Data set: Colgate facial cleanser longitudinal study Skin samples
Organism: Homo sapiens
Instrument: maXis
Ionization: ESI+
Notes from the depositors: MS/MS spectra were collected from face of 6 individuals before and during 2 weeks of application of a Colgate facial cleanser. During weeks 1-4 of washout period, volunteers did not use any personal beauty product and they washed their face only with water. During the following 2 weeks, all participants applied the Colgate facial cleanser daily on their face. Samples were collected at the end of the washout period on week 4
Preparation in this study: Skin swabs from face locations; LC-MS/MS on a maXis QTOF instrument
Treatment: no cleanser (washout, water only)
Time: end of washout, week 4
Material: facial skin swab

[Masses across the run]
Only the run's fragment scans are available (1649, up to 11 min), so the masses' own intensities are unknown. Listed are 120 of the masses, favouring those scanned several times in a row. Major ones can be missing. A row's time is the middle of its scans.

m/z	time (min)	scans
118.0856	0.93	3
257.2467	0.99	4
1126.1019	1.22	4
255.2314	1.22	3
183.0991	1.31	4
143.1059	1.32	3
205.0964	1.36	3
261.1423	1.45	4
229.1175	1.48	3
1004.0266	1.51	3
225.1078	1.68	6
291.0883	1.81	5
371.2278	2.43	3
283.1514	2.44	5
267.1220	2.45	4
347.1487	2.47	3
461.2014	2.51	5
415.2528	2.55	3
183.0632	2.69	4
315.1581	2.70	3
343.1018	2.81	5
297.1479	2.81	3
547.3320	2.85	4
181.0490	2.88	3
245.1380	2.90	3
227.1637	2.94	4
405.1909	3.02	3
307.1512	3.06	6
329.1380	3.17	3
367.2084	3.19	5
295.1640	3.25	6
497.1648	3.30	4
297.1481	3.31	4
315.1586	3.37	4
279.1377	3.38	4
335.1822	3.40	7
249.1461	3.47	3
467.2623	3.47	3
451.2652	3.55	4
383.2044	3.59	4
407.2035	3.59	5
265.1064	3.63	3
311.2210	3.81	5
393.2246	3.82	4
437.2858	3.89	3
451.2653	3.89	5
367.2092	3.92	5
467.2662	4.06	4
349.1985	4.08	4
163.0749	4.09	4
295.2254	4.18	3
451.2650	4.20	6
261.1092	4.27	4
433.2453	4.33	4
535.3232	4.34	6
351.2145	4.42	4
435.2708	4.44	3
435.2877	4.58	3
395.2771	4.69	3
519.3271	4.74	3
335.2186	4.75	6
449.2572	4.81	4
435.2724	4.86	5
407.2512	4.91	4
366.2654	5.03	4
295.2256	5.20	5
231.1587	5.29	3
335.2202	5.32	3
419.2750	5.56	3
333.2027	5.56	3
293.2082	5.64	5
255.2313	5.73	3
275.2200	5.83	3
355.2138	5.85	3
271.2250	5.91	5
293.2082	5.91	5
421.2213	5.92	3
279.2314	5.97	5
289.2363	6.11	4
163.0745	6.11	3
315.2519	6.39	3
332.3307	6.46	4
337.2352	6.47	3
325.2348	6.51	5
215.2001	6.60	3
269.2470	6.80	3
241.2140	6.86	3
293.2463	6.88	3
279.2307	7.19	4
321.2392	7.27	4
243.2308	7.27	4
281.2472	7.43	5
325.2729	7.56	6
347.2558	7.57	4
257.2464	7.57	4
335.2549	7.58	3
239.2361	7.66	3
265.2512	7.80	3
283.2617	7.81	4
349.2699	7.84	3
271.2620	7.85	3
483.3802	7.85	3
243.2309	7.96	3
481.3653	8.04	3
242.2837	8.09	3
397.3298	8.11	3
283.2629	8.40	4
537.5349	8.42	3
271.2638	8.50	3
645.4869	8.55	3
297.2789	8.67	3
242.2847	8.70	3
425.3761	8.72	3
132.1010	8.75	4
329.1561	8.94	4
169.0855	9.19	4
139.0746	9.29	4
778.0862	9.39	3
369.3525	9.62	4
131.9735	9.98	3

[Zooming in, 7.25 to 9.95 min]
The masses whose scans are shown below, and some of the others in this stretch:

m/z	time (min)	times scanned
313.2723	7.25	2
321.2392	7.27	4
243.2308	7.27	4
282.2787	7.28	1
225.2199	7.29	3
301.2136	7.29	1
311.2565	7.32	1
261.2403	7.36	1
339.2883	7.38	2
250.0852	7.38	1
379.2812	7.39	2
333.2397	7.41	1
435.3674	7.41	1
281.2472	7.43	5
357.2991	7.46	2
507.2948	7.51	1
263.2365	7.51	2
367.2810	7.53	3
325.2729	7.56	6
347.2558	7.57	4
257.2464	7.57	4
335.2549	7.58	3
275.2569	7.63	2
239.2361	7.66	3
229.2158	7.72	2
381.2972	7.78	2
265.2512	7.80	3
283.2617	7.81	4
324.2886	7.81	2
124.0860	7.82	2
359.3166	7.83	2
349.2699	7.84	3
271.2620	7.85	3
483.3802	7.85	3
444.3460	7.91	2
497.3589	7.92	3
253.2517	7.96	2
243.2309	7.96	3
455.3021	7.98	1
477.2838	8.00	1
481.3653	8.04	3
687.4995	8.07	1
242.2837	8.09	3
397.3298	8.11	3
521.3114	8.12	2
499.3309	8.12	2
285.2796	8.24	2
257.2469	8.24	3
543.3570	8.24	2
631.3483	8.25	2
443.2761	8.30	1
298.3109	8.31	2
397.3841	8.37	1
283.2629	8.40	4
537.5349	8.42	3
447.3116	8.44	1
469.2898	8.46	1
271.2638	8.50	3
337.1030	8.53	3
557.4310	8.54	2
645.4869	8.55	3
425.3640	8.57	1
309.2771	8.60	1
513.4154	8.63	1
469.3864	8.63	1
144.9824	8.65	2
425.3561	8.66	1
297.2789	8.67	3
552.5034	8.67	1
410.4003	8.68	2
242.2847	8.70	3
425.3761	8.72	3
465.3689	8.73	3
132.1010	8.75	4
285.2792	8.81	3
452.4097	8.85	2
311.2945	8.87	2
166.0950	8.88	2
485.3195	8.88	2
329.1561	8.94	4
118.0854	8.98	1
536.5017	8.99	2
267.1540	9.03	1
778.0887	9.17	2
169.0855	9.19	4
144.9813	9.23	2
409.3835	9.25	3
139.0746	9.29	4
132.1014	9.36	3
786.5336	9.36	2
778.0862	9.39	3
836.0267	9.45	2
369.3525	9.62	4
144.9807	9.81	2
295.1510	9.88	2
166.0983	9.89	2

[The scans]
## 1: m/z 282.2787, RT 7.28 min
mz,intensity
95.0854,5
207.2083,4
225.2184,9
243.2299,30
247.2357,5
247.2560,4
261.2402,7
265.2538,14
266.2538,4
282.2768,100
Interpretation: Composition C18H36NO+; not identified further.

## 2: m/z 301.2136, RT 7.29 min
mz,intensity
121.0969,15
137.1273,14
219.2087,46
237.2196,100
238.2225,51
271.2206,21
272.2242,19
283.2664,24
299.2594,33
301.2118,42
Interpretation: Ion formula probably C20H29O2+. A better scan would help confirm this. Some main peaks are unassigned, so the spectrum may be mixed.

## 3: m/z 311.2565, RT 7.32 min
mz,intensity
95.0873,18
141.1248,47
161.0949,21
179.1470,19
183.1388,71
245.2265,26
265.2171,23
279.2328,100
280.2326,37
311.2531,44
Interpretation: Ion formula probably C19H35O3+.

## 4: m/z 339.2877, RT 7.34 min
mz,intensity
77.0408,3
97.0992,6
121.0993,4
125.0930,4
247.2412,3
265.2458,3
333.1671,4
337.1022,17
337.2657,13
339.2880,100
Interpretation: Ion formula probably C21H39O3+. A better scan would help confirm this.

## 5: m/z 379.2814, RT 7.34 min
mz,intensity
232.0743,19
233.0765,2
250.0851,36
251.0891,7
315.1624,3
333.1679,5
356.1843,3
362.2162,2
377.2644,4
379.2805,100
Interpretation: Composition C21H40NaO4+; not identified further. Another ion of the same compound would help confirm this.

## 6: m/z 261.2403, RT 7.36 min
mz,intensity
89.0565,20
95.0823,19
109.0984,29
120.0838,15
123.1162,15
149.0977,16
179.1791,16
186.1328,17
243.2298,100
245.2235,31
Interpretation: Ion formula probably C15H33O3+. A better scan would help confirm this. Some main peaks are unassigned, so the spectrum may be mixed.

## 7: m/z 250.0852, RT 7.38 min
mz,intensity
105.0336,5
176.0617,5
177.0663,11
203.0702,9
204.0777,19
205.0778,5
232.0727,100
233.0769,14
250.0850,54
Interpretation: Ion formula probably C16H12NO2+. A better scan would help confirm this.

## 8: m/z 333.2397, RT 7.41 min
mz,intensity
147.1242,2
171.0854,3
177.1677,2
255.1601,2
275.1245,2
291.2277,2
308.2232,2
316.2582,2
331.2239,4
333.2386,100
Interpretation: Ion formula probably C19H34NaO3+. Another ion of the same compound would help confirm this.

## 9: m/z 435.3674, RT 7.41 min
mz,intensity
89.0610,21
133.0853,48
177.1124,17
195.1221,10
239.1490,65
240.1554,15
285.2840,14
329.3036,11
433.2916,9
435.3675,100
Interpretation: Likely formula C24H50O6 ([M+H]+, ion C24H51O6+). (p = 0.95). Class: Organooxygen compounds.
Annotated peaks: 195.1221 = C8H19O5+ | 239.1490 = C10H23O6+ | 329.3036 = C20H41O3+ | 435.3675 = C24H51O6+ (precursor)
Chance of each structure for C24H50O6 [M+H]+: CCCCCCCCCCCCCCOCCOCCOCCOCCOCCO, p=0.38 | CCCCCCCOCCOCCOCCOCCOCCOCCCCCCC, p=0.16 | CCCCCCCCOCCOCCOCCOCCOCCOCCCCCC, p=0.05 | not listed, p=0.41

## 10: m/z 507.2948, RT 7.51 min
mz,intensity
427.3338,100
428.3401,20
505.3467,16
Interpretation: Composition C23H48NaO8S+; not identified further. A better scan would help confirm this. Some main peaks are unassigned, so the spectrum may be mixed.

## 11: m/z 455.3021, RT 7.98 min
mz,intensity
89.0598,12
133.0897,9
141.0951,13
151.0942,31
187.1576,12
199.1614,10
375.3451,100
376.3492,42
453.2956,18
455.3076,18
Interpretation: Ion formula probably C22H47O7S+. A better scan would help confirm this.

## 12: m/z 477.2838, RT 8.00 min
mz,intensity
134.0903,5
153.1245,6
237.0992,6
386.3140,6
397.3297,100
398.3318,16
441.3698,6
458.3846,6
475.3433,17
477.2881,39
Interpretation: [M+Na]+ of C22H46O7S; a weak lead is 2-[2-(2-hexadecoxyethoxy)ethoxy]ethyl hydrogen sulfate, CCCCCCCCCCCCCCCCOCCOCCOCCOS(=O)(=O)O or something close to it. Another ion of the same compound would help confirm this. (p = 0.57).
Annotated peaks: 153.1245 = C8H18NaO+ | 397.3297 = C22H46NaO4+ loss of SO3 | 477.2881 = C22H46NaO7S+ (precursor)

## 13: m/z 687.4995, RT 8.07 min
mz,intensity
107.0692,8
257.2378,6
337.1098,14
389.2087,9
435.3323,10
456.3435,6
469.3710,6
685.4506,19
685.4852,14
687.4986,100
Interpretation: Fragments with one fitting formula: 107.0692 C4H11O3+.

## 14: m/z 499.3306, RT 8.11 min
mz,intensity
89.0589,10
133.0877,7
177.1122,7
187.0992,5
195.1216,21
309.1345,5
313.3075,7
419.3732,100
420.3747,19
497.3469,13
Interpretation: Mass differences fit SO3 to 419.3732. Fragments with one fitting formula: 89.0589 C4H9O2+.

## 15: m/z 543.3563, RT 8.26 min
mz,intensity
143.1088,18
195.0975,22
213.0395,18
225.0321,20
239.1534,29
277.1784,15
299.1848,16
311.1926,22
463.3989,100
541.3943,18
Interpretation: Mass differences fit SO3 to 463.3989.

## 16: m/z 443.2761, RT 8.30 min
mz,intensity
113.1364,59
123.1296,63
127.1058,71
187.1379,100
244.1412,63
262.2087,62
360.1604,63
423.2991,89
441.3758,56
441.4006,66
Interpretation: Ion formula probably C25H40NaO5+. Another ion of the same compound would help confirm this.

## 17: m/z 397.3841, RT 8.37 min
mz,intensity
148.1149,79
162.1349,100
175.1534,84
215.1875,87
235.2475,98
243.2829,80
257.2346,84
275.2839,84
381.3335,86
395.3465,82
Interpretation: No confident match or formula.

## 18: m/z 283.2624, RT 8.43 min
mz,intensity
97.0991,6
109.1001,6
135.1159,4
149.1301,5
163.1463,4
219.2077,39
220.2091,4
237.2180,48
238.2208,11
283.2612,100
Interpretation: Composition C18H35O2+; not identified further. A better scan would help confirm this.

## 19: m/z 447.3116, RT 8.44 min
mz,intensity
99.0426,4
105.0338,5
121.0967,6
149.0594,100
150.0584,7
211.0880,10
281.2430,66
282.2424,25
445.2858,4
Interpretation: Likely formula C27H42O5 ([M+H]+, ion C27H43O5+). (p = 0.89). Class: Benzene and substituted derivatives. A better scan would help confirm this.
Annotated peaks: 99.0426 = C5H7O2+ | 105.0338 = C7H5O+ | 149.0594 = C9H9O2+
Chance of each structure for C27H42O5 [M+H]+: CCCCCCC=CCCCCCCCC(=O)OCCOCCOC(=O)c1ccccc1 (in silico), p=0.17 | not listed, p=0.83

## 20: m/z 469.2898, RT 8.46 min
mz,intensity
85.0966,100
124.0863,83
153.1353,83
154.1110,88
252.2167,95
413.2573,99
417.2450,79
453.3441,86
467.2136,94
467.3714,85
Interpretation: Elutes with scan 19, and the two masses fit one molecule, C27H42O5, as [M+H]+ there and [M+Na]+ here. That would make the ion C27H42NaO5+.

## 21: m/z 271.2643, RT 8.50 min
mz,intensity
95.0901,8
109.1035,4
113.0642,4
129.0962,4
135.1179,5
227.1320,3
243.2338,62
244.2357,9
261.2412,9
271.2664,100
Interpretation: Mass differences fit C2H4 to 243.2338.

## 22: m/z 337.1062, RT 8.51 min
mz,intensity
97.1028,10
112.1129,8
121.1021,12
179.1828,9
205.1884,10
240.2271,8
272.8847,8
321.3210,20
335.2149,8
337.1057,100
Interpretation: Ion formula probably C18H18NaO5+. A better scan would help confirm this.

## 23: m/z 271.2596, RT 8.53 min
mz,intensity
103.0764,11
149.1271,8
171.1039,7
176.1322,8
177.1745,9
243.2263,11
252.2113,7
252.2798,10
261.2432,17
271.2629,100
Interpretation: Not annotated.

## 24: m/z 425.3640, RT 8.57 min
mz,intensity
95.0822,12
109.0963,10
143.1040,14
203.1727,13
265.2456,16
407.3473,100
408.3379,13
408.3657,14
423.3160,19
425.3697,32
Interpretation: Ion formula probably C26H49O4+. A better scan would help confirm this.

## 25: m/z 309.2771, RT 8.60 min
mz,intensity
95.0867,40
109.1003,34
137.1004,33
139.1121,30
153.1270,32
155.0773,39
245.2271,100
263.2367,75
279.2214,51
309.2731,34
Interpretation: Likely the lipid FA 18:2 ethyl ester (C20H36O2, [M+H]+). Some main peaks are unassigned, so the spectrum may be mixed.

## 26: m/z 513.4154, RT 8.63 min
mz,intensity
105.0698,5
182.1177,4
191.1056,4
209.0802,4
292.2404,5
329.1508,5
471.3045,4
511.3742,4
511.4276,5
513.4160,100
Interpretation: Ion formula probably C28H58NaO6+. Another ion of the same compound would help confirm this.

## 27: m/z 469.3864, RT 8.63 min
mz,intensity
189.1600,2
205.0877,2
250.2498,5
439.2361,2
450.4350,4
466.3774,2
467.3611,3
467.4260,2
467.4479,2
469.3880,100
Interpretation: Composition C26H54NaO5+; not identified further. Another ion of the same compound would help confirm this.

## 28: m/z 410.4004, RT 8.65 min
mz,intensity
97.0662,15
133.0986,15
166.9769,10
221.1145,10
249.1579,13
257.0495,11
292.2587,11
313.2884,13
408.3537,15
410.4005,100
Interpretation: Ion formula probably C26H52NO2+. A better scan would help confirm this.

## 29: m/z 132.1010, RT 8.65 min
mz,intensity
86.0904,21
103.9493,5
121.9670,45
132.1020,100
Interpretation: Ion formula probably C6H14NO2+.

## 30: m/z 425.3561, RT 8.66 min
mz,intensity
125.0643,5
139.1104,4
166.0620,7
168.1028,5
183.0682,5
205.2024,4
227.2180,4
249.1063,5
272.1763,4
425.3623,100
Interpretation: Ion formula probably C24H50NaO4+. Another ion of the same compound would help confirm this.

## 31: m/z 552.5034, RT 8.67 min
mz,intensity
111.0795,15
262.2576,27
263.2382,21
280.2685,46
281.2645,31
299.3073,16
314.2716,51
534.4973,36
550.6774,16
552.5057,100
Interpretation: Not annotated.

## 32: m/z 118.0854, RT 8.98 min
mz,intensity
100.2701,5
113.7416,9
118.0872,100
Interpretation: Ion formula probably C5H12NO2+. A better scan would help confirm this.

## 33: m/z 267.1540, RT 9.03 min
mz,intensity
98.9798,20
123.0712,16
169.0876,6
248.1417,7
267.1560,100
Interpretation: Ion formula probably C13H24NaO4+. A better scan would help confirm this.

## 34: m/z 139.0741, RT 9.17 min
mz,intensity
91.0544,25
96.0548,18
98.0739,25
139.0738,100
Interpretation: Ion formula probably C8H11O2+. A better scan would help confirm this.

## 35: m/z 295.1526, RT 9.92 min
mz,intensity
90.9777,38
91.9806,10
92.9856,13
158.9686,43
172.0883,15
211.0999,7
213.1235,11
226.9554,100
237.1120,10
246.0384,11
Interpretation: Likely inorganic or metal-containing ion. (p = 0.80)

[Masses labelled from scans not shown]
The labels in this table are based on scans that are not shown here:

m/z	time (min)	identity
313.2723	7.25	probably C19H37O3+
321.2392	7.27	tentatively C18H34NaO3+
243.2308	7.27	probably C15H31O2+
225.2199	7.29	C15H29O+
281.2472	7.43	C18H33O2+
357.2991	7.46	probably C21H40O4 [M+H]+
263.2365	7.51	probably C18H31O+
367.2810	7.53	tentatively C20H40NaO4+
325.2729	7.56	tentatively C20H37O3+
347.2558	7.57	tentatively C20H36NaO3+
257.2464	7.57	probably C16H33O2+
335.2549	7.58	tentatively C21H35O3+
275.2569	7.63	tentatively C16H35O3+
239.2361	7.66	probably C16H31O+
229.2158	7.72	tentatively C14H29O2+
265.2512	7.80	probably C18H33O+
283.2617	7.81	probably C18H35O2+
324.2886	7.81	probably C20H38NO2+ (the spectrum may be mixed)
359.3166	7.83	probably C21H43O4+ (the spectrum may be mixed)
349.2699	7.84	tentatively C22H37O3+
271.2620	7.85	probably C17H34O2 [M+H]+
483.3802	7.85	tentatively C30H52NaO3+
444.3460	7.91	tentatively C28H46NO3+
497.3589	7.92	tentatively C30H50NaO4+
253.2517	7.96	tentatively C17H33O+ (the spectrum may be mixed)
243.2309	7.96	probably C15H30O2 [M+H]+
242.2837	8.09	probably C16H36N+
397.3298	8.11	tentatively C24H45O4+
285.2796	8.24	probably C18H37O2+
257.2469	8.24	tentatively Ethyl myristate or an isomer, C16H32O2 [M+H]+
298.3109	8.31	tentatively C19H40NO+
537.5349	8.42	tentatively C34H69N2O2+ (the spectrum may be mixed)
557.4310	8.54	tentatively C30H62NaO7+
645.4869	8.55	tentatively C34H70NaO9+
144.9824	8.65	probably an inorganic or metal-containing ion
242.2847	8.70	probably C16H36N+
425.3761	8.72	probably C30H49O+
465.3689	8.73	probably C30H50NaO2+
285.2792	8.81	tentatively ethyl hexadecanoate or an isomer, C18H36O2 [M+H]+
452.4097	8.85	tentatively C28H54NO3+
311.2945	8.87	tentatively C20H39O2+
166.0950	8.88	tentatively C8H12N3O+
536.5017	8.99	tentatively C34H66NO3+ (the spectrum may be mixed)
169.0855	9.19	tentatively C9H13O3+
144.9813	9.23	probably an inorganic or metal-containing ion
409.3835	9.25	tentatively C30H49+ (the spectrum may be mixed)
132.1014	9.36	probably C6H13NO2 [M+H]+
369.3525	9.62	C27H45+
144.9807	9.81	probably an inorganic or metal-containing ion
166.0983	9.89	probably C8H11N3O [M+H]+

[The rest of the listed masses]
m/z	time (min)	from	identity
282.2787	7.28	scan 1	probably C18H36NO+
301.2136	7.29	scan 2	tentatively C20H29O2+ (the spectrum may be mixed)
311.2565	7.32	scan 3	tentatively C19H35O3+
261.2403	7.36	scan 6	tentatively C15H33O3+ (the spectrum may be mixed)
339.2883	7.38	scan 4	tentatively C21H39O3+
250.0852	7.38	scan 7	tentatively C16H12NO2+
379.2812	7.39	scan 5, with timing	probably [M+Na]+ of the molecule that gives 357.2991 (C21H40O4)
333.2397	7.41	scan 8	tentatively C19H34NaO3+
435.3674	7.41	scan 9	probably C24H50O6 [M+H]+
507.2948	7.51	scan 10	probably C23H48NaO8S+ (the spectrum may be mixed)
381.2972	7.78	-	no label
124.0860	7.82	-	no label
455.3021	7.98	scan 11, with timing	probably [M+H]+ of the molecule that gives 477.2838 (C22H46O7S), usually a lab contaminant
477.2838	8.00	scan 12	tentatively 2-[2-(2-hexadecoxyethoxy)ethoxy]ethyl hydrogen sulfate or an isomer, C22H46O7S [M+Na]+, usually a lab contaminant
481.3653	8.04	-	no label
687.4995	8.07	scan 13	no label
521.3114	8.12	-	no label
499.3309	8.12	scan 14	no label
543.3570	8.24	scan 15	no label
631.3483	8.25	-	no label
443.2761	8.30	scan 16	tentatively C25H40NaO5+
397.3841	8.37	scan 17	no label
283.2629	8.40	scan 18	probably C18H35O2+
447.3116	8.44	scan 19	probably C27H42O5 [M+H]+
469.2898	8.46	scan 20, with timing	probably [M+Na]+ of the molecule that gives 447.3116 (C27H42O5)
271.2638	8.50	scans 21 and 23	no label
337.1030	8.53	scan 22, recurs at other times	tentatively C18H18NaO5+ (perhaps background, or a peak's tail)
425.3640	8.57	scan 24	tentatively C26H49O4+
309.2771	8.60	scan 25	likely FA 18:2 ethyl ester, C20H36O2 [M+H]+ (the spectrum may be mixed)
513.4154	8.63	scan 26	tentatively C28H58NaO6+
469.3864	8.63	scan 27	probably C26H54NaO5+
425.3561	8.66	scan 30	tentatively C24H50NaO4+
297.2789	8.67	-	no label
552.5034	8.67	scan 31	no label
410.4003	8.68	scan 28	tentatively C26H52NO2+
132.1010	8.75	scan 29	tentatively C6H14NO2+
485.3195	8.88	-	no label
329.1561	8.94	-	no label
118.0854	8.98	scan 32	tentatively C5H12NO2+
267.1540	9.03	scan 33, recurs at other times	tentatively C13H24NaO4+ (perhaps background, or a peak's tail)
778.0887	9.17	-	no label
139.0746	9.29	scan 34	tentatively C8H11O2+
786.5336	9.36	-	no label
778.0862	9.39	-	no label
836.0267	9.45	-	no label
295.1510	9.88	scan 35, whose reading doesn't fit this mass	no label

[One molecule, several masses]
- At 7.46 min, 2 masses probably come from one molecule, C21H40O4: 357.2991 [M+H]+ and 379.2812 [M+Na]+.
- At 8.00 min, 2 masses probably come from one molecule, tentatively 2-[2-(2-hexadecoxyethoxy)ethoxy]ethyl hydrogen sulfate or an isomer (C22H46O7S), usually a lab contaminant: 477.2838 [M+Na]+ and 455.3021 [M+H]+.
- At 8.44 min, 2 masses probably come from one molecule, C27H42O5: 447.3116 [M+H]+ and 469.2898 [M+Na]+.